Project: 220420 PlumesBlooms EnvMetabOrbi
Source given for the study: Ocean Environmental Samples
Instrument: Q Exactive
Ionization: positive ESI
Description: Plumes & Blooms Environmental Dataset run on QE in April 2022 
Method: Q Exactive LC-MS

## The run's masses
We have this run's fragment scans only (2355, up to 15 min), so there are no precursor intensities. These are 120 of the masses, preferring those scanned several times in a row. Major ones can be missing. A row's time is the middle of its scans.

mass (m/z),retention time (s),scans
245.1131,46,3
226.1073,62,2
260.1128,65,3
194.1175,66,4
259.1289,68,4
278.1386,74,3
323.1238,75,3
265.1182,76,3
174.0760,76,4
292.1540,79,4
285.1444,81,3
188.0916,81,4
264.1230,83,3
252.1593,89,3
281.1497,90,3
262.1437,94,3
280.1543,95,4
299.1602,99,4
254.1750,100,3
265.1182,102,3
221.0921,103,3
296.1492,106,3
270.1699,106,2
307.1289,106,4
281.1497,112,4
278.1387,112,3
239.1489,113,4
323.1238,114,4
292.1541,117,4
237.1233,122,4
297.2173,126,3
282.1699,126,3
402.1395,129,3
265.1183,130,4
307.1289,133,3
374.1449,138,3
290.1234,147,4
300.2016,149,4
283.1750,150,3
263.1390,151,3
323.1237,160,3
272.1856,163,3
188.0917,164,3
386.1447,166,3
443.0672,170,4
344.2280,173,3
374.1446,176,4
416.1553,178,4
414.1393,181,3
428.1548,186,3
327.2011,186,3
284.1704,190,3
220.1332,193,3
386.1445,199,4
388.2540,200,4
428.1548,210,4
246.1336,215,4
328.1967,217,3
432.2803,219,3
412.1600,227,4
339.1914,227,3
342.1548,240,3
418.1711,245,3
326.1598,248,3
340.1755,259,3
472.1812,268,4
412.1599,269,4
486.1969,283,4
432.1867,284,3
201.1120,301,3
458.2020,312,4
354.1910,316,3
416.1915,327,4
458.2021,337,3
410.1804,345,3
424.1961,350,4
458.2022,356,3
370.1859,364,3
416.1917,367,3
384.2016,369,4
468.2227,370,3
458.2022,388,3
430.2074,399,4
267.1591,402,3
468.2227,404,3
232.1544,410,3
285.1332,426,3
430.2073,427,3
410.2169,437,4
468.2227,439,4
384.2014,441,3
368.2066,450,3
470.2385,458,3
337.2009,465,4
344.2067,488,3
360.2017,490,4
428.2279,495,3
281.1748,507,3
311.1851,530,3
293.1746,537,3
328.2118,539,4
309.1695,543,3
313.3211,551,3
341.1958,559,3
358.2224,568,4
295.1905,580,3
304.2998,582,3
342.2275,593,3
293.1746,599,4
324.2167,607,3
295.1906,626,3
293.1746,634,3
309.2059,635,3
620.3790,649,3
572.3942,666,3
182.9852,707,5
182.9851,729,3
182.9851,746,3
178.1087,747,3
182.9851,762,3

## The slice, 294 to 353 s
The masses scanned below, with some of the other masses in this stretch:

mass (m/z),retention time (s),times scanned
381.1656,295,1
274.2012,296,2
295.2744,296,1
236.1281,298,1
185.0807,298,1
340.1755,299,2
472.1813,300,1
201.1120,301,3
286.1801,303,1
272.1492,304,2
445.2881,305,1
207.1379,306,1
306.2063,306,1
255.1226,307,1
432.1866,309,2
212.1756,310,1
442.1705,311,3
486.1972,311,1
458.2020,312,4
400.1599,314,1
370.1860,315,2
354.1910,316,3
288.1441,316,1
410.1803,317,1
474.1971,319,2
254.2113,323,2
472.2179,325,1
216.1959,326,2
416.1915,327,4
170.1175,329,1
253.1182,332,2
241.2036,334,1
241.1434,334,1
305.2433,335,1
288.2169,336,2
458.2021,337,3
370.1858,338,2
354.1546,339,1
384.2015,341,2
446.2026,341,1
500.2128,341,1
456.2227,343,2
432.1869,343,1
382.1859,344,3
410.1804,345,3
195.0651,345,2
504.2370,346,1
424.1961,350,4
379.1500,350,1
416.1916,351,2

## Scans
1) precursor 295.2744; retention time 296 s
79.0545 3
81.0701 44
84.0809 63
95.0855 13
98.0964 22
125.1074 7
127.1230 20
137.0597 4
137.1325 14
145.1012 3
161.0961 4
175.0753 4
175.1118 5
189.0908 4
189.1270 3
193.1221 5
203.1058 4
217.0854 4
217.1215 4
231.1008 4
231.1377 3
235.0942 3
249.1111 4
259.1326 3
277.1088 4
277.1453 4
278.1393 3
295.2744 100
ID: Ion formula probably C18H35N2O+. Confidence 0.79.
Peaks:
295.2744: precursor
161.0961: C11H13O+
145.1012: C11H13+
137.1325: C10H17+
127.1230: C7H15N2+
125.1074: C7H13N2+
98.0964: C6H12N+
95.0855: C7H11+
84.0809: C5H10N+
81.0701: C6H9+
79.0545: C6H7+

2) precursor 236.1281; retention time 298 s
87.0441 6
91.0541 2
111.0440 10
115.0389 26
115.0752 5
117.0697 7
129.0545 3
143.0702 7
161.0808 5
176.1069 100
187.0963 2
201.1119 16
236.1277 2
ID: [M+H]+ of C13H17NO3, probably 4-acetamido-5-phenylpentanoic acid, CC(=O)NC(CCC(=O)O)Cc1ccccc1. Confidence 0.74.
Peaks:
236.1277: precursor
176.1069: C11H14NO+ (piece *CC(Cc1ccccc1)NC(C)=O)
143.0702: C7H11O3+ (C6H7N lost)
117.0697: C9H9+
115.0752: C6H11O2+
115.0389: C5H7O3+
111.0440: C6H7O2+
87.0441: C4H7O2+
Chance of each structure for C13H17NO3 [M+H]+:
0.74 4-acetamido-5-phenylpentanoic acid, CC(=O)NC(CCC(=O)O)Cc1ccccc1
0.26 something else

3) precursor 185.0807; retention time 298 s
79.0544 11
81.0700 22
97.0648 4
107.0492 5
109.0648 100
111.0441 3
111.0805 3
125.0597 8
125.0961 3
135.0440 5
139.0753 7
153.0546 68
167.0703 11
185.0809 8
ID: The ion is C9H13O4+. Confidence 1.00.
Peaks:
185.0809: precursor
167.0703: C9H11O3+ (H2O lost)
153.0546: C8H9O3+ (CH4O lost)
139.0753: C8H11O2+ (CH2O2 lost)
135.0440: C8H7O2+
125.0597: C7H9O2+ (C2H4O2 lost)
109.0648: C7H9O+ (C2H4O3 lost)
107.0492: C7H7O+ (C2H6O3 lost)
81.0700: C6H9+
79.0544: C6H7+

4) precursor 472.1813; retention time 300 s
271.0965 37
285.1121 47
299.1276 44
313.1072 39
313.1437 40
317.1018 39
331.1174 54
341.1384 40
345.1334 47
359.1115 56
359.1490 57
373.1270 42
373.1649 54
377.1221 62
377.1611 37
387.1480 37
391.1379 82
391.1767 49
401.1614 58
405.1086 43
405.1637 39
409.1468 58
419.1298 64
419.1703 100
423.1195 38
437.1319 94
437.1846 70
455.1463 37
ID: The ion is C21H30NO11+. Confidence 0.99.
Peaks:
405.1637: C17H27NO10+•
391.1379: C20H23O8+
377.1221: C19H21O8+
359.1490: C20H23O6+
345.1334: C19H21O6+
341.1384: C20H21O5+
331.1174: C18H19O6+
313.1437: C19H21O4+
313.1072: C18H17O5+
299.1276: C18H19O4+

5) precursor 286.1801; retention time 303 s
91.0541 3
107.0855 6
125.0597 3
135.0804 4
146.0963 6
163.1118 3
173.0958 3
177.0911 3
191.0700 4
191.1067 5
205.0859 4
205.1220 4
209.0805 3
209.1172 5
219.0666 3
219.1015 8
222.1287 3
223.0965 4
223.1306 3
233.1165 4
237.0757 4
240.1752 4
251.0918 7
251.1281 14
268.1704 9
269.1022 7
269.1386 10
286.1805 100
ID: Mass differences fit H2O to 268.1704, CH2O2 to 240.1752. Low-mass fragments fit 173.0958 C12H13O+, 163.1118 C11H15O+, 146.0963 C10H12N+, 135.0804 C9H11O+, 125.0597 C7H9O2+, 107.0855 C8H11+, 91.0541 C7H7+. Often a marker: 91.0541 (benzyl or tropylium); isomers are possible. No confident formula. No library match.

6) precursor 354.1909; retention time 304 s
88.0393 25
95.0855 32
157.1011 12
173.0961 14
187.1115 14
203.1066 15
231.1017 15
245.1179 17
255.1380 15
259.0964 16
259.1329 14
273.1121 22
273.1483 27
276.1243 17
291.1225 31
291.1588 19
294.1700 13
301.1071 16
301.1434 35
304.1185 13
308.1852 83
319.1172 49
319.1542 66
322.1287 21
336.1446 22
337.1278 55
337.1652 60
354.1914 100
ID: C18H28NO6+; most likely C18H27NO6 as [M+H]+. No structure assigned. Confidence 0.90.
Peaks:
354.1914: precursor
337.1652: C18H25O6+ (NH3 lost)
319.1542: C18H23O5+ (H2O + NH3 lost)
308.1852: C17H26NO4+ (CH2O2 lost)
301.1434: C18H21O4+ (2 H2O + NH3 lost)
294.1700: C16H24NO4+ (C2H4O2 lost)
291.1588: C17H23O4+ (CH5NO2 lost)
291.1225: C16H19O5+
273.1483: C17H21O3+
273.1121: C16H17O4+
259.1329: C16H19O3+
259.0964: C15H15O4+
255.1380: C17H19O2+
245.1179: C15H17O3+
203.1066: C13H15O2+
187.1115: C13H15O+
173.0961: C12H13O+
157.1011: C12H13+
95.0855: C7H11+
88.0393: C3H6NO2+

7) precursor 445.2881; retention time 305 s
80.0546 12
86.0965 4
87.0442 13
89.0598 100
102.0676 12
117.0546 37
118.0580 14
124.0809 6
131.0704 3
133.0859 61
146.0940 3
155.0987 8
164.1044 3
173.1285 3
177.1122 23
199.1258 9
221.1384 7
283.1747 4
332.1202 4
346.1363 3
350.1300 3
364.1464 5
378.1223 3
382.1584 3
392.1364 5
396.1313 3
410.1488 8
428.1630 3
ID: Low-mass fragments fit 133.0859 C6H13O3+, 117.0546 C5H9O3+, 89.0598 C4H9O2+, 87.0442 C4H7O2+. Often a marker: 133.0859 (polyethylene glycol unit), 89.0598 (polyethylene glycol unit); isomers are possible. No confident formula. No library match.

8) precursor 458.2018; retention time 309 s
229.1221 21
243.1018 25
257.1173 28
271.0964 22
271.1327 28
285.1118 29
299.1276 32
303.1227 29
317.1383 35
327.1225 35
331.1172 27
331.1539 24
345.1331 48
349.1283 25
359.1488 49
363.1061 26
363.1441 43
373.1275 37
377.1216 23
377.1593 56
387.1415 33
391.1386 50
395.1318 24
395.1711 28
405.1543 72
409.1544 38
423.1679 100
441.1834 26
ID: C21H32NO10+; most likely C21H28O10 as [M+NH4]+. No structure assigned. Confidence 0.96.
Peaks:
405.1543: C21H25O8+ (2 H2O + NH3 lost)
395.1711: C20H27O8+ (CH5NO2 lost)
391.1386: C20H23O8+
377.1593: C20H25O7+
373.1275: C20H21O7+
363.1441: C19H23O7+
359.1488: C20H23O6+
349.1283: C18H21O7+
345.1331: C19H21O6+
331.1539: C19H23O5+
331.1172: C18H19O6+
327.1225: C19H19O5+
317.1383: C18H21O5+
299.1276: C18H19O4+
243.1018: C15H15O3+
229.1221: C15H17O2+

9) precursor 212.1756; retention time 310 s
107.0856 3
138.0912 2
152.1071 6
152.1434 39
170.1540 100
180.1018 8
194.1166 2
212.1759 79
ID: C11H22N3O+; most likely C11H21N3O as [M+H]+. No structure assigned. Confidence 0.81.
Peaks:
212.1759: precursor
170.1540: C10H20NO+ (CH2N2 lost)
152.1434: C10H18N+ (CH4N2O lost)
152.1071: C9H14NO+ (C2H8N2 lost)

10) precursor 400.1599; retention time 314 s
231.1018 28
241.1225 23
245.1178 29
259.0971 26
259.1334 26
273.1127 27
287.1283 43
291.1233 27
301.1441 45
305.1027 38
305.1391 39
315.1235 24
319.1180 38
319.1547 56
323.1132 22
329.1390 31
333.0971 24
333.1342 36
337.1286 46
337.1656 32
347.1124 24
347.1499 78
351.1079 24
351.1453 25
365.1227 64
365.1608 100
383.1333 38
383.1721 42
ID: C18H26NO9+; most likely C18H22O9 as [M+NH4]+. No structure assigned. Confidence 0.98.
Peaks:
383.1333: C18H23O9+ (NH3 lost)
365.1227: C18H21O8+ (H2O + NH3 lost)
351.1079: C17H19O8+
347.1124: C18H19O7+ (2 H2O + NH3 lost)
337.1286: C17H21O7+ (CH5NO2 lost)
333.0971: C17H17O7+
323.1132: C16H19O7+ (C2H7NO2 lost)
319.1180: C17H19O6+
305.1391: C17H21O5+ (CH5NO4 lost)
305.1027: C16H17O6+
291.1233: C16H19O5+
287.1283: C17H19O4+
273.1127: C16H17O4+
259.1334: C16H19O3+
259.0971: C15H15O4+
245.1178: C15H17O3+
241.1225: C16H17O2+
231.1018: C14H15O3+

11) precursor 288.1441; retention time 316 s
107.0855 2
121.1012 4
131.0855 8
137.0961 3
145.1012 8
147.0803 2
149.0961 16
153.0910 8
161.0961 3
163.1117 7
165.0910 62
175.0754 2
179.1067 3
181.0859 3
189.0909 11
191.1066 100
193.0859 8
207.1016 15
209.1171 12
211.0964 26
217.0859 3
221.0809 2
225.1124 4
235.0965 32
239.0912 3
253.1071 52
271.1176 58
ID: C13H22NO6+; most likely C13H18O6 as [M+NH4]+. No structure assigned. Confidence 0.99.
Peaks:
271.1176: C13H19O6+ (NH3 lost)
253.1071: C13H17O5+ (H2O + NH3 lost)
235.0965: C13H15O4+ (2 H2O + NH3 lost)
211.0964: C11H15O4+ (C2H7NO2 lost)
209.1171: C12H17O3+ (CH5NO3 lost)
207.1016: C12H15O3+
193.0859: C11H13O3+
191.1066: C12H15O2+
189.0909: C12H13O2+
165.0910: C10H13O2+
163.1117: C11H15O+
153.0910: C9H13O2+
149.0961: C10H13O+
145.1012: C11H13+
131.0855: C10H11+

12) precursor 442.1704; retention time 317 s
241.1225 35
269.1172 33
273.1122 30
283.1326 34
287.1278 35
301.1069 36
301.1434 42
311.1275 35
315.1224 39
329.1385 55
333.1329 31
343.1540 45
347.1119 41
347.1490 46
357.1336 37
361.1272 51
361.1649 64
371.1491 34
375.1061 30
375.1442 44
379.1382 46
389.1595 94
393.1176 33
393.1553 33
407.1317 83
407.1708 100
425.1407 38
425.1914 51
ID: C20H28NO10+; most likely C20H24O10 as [M+NH4]+. No structure assigned. Confidence 0.95.
Peaks:
393.1176: C19H21O9+
379.1382: C19H23O8+ (CH5NO2 lost)
361.1272: C19H21O7+
347.1490: C19H23O6+ (CH5NO4 lost)
347.1119: C18H19O7+
333.1329: C18H21O6+
329.1385: C19H21O5+
315.1224: C18H19O5+
311.1275: C19H19O4+
301.1434: C18H21O4+
301.1069: C17H17O5+
287.1278: C17H19O4+
283.1326: C18H19O3+
273.1122: C16H17O4+
269.1172: C17H17O3+
241.1225: C16H17O2+

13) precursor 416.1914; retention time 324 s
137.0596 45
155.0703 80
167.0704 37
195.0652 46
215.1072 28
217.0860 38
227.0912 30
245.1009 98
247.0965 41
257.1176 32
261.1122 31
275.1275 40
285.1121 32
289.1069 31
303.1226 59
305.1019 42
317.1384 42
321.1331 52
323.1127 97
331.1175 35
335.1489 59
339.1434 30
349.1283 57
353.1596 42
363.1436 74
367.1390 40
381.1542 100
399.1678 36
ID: C19H30NO9+; most likely C19H26O9 as [M+NH4]+. No structure assigned. Confidence 0.88.
Peaks:
381.1542: C19H25O8+ (H2O + NH3 lost)
367.1390: C18H23O8+
363.1436: C19H23O7+ (2 H2O + NH3 lost)
353.1596: C18H25O7+ (CH5NO2 lost)
349.1283: C18H21O7+
339.1434: C17H23O7+ (C2H7NO2 lost)
335.1489: C18H23O6+
331.1175: C18H19O6+
323.1127: C16H19O7+
321.1331: C17H21O6+
317.1384: C18H21O5+
305.1019: C16H17O6+
303.1226: C17H19O5+
289.1069: C16H17O5+
285.1121: C17H17O4+
275.1275: C16H19O4+
257.1176: C16H17O3+
227.0912: C11H15O5+
217.0860: C13H13O3+
215.1072: C14H15O2+
195.0652: C10H11O4+
167.0704: C9H11O3+
155.0703: C8H11O3+
137.0596: C8H9O2+

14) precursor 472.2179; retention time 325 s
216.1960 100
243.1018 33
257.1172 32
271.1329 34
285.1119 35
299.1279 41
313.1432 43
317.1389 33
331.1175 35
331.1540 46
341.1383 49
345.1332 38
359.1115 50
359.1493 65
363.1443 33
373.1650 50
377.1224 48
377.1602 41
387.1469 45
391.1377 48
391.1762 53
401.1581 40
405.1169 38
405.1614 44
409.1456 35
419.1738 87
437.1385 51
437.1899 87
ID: The ion is C22H34NO10+.

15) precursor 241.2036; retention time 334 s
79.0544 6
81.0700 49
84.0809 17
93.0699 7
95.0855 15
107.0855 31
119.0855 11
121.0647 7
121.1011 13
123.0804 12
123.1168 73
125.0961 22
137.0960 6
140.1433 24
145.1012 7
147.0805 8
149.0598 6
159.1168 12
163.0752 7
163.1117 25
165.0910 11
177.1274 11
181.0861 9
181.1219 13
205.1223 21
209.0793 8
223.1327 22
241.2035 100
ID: Low-mass fragments fit 140.1433 C9H18N+, 84.0809 C5H10N+. Often a marker: 84.0809 (lysine or pipecolate immonium); isomers are possible. No confident formula. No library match.

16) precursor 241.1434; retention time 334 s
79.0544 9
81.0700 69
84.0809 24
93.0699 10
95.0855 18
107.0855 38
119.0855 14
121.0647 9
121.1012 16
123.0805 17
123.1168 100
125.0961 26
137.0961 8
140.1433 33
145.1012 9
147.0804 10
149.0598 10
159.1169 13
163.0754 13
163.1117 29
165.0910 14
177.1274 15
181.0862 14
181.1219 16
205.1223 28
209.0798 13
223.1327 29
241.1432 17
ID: Mass differences fit H2O to 223.1327, 2 H2O to 205.1223, C2H4O2 to 181.1219, C6H10O4 to 95.0855. Low-mass fragments fit 165.0910 C10H13O2+, 163.1117 C11H15O+, 137.0961 C9H13O+, 125.0961 C8H13O+, 123.1168 C9H15+, 123.0805 C8H11O+, 121.1012 C9H13+, 121.0647 C8H9O+, 119.0855 C9H11+, 107.0855 C8H11+, 95.0855 C7H11+, 93.0699 C7H9+, 84.0809 C5H10N+, 81.0700 C6H9+, 79.0544 C6H7+. Often a marker: 84.0809 (lysine or pipecolate immonium); isomers are possible. No confident formula. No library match.

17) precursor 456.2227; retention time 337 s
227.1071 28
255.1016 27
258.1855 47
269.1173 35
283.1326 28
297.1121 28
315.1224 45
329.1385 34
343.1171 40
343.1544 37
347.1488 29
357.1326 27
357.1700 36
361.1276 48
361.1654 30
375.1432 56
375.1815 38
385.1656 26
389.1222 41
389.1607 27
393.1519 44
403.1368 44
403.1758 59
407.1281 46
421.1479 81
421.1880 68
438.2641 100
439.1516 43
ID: The ion is C22H34NO9+. This scan alone may not settle the call.

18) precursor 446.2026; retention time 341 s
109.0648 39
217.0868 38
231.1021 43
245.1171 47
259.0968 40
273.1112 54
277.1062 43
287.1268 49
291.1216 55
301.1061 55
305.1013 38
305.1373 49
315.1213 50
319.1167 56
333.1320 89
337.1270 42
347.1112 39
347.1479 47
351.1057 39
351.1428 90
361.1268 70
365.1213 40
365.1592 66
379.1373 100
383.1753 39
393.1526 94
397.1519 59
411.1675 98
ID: C20H32NO10+; most likely C20H28O10 as [M+NH4]+. No structure assigned.

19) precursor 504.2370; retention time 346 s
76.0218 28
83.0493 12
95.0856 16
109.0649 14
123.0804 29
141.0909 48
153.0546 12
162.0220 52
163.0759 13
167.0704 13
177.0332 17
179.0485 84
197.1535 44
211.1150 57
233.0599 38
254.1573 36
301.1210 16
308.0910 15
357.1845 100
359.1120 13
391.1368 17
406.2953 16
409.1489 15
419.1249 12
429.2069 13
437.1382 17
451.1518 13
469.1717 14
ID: C22H38N3O8S+; most likely C22H37N3O8S as [M+H]+. No structure assigned. Confidence 0.85.
Peaks:
357.1845: C17H29N2O4S+
308.0910: C10H18N3O6S+
301.1210: C13H21N2O4S+
254.1573: C14H24NOS+
211.1150: C12H19OS+
197.1535: C12H21O2+
167.0704: C9H11O3+
163.0759: C10H11O2+
162.0220: C5H8NO3S+
153.0546: C8H9O3+
141.0909: C8H13O2+
123.0804: C8H11O+
109.0649: C7H9O+
95.0856: C7H11+
83.0493: C5H7O+
76.0218: C2H6NS+

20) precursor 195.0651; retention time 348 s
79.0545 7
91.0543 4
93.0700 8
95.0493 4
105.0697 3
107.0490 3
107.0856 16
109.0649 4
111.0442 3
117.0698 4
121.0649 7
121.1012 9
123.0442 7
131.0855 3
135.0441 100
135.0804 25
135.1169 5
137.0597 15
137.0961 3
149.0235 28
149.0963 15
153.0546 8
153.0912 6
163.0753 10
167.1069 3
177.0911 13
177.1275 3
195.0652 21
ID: C10H11O4+; most likely C10H10O4 as [M+H]+. No structure assigned. Confidence 0.96.
Peaks:
195.0652: precursor
153.0546: C8H9O3+ (C2H2O lost)
149.0235: C8H5O3+ (C2H6O lost)
137.0597: C8H9O2+ (C2H2O2 lost)
135.0441: C8H7O2+ (C2H4O2 lost)
123.0442: C7H7O2+ (C3H4O2 lost)
121.0649: C8H9O+ (C2H2O3 lost)
107.0856: C8H11+ (C2O4 lost)
93.0700: C7H9+
91.0543: C7H7+
79.0545: C6H7+
Chance of each structure for C10H10O4 [M+H]+:
0.47 Piperonyl acetate, CC(=O)OCc1ccc2c(c1)OCO2
0.53 something else

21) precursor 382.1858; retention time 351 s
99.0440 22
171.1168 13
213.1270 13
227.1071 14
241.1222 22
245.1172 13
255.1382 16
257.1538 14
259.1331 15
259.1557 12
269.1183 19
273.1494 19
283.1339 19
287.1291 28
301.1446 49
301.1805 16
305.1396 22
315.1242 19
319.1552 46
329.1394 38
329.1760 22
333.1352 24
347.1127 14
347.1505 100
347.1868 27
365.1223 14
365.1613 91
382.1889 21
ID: C19H28NO7+; most likely C19H24O7 as [M+NH4]+. No structure assigned.

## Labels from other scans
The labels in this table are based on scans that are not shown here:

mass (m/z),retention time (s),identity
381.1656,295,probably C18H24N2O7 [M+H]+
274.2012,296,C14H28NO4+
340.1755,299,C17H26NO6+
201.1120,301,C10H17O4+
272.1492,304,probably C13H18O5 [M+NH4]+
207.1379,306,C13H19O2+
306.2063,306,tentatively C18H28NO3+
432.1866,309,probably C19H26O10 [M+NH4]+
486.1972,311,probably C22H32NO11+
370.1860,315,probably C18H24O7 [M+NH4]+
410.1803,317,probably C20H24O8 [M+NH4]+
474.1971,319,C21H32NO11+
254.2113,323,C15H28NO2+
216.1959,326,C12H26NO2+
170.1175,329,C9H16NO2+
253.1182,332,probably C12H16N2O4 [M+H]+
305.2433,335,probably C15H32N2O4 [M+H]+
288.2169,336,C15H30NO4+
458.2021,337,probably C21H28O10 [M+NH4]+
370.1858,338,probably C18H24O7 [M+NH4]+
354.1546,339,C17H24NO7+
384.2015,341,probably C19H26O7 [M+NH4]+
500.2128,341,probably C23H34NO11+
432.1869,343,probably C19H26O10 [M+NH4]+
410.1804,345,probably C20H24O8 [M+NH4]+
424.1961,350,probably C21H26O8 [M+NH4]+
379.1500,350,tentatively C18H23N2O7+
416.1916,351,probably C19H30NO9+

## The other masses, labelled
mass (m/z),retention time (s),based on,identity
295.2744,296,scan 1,tentatively C18H35N2O+
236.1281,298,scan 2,"likely 4-acetamido-5-phenylpentanoic acid, C13H17NO3 [M+H]+"
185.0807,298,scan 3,C9H13O4+
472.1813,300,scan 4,C21H30NO11+
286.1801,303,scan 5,unassigned
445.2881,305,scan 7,unassigned
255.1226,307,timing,probably [M+H]+ of the molecule that gives 272.1492 (C13H18O5)
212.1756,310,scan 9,probably C11H21N3O [M+H]+
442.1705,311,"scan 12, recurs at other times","probably C20H24O10 [M+NH4]+ (perhaps background, or a peak's tail)"
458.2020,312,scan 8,probably C21H28O10 [M+NH4]+
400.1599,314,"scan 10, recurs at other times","probably C18H22O9 [M+NH4]+ (perhaps background, or a peak's tail)"
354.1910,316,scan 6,probably C18H27NO6 [M+H]+
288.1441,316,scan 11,probably C13H18O6 [M+NH4]+
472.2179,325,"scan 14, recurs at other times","probably C22H34NO10+ (perhaps background, or a peak's tail)"
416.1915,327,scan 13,probably C19H26O9 [M+NH4]+
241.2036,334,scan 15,unassigned
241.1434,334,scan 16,unassigned
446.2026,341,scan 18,probably C20H28O10 [M+NH4]+
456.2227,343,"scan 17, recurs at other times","probably C22H34NO9+ (perhaps background, or a peak's tail)"
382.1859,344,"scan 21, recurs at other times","probably C19H24O7 [M+NH4]+ (perhaps background, or a peak's tail)"
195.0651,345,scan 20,probably C10H10O4 [M+H]+
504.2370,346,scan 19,probably C22H37N3O8S [M+H]+

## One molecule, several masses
- At 304 s, 2 masses probably come from one molecule, C13H18O5: 272.1492 [M+NH4]+ and 255.1226 [M+H]+.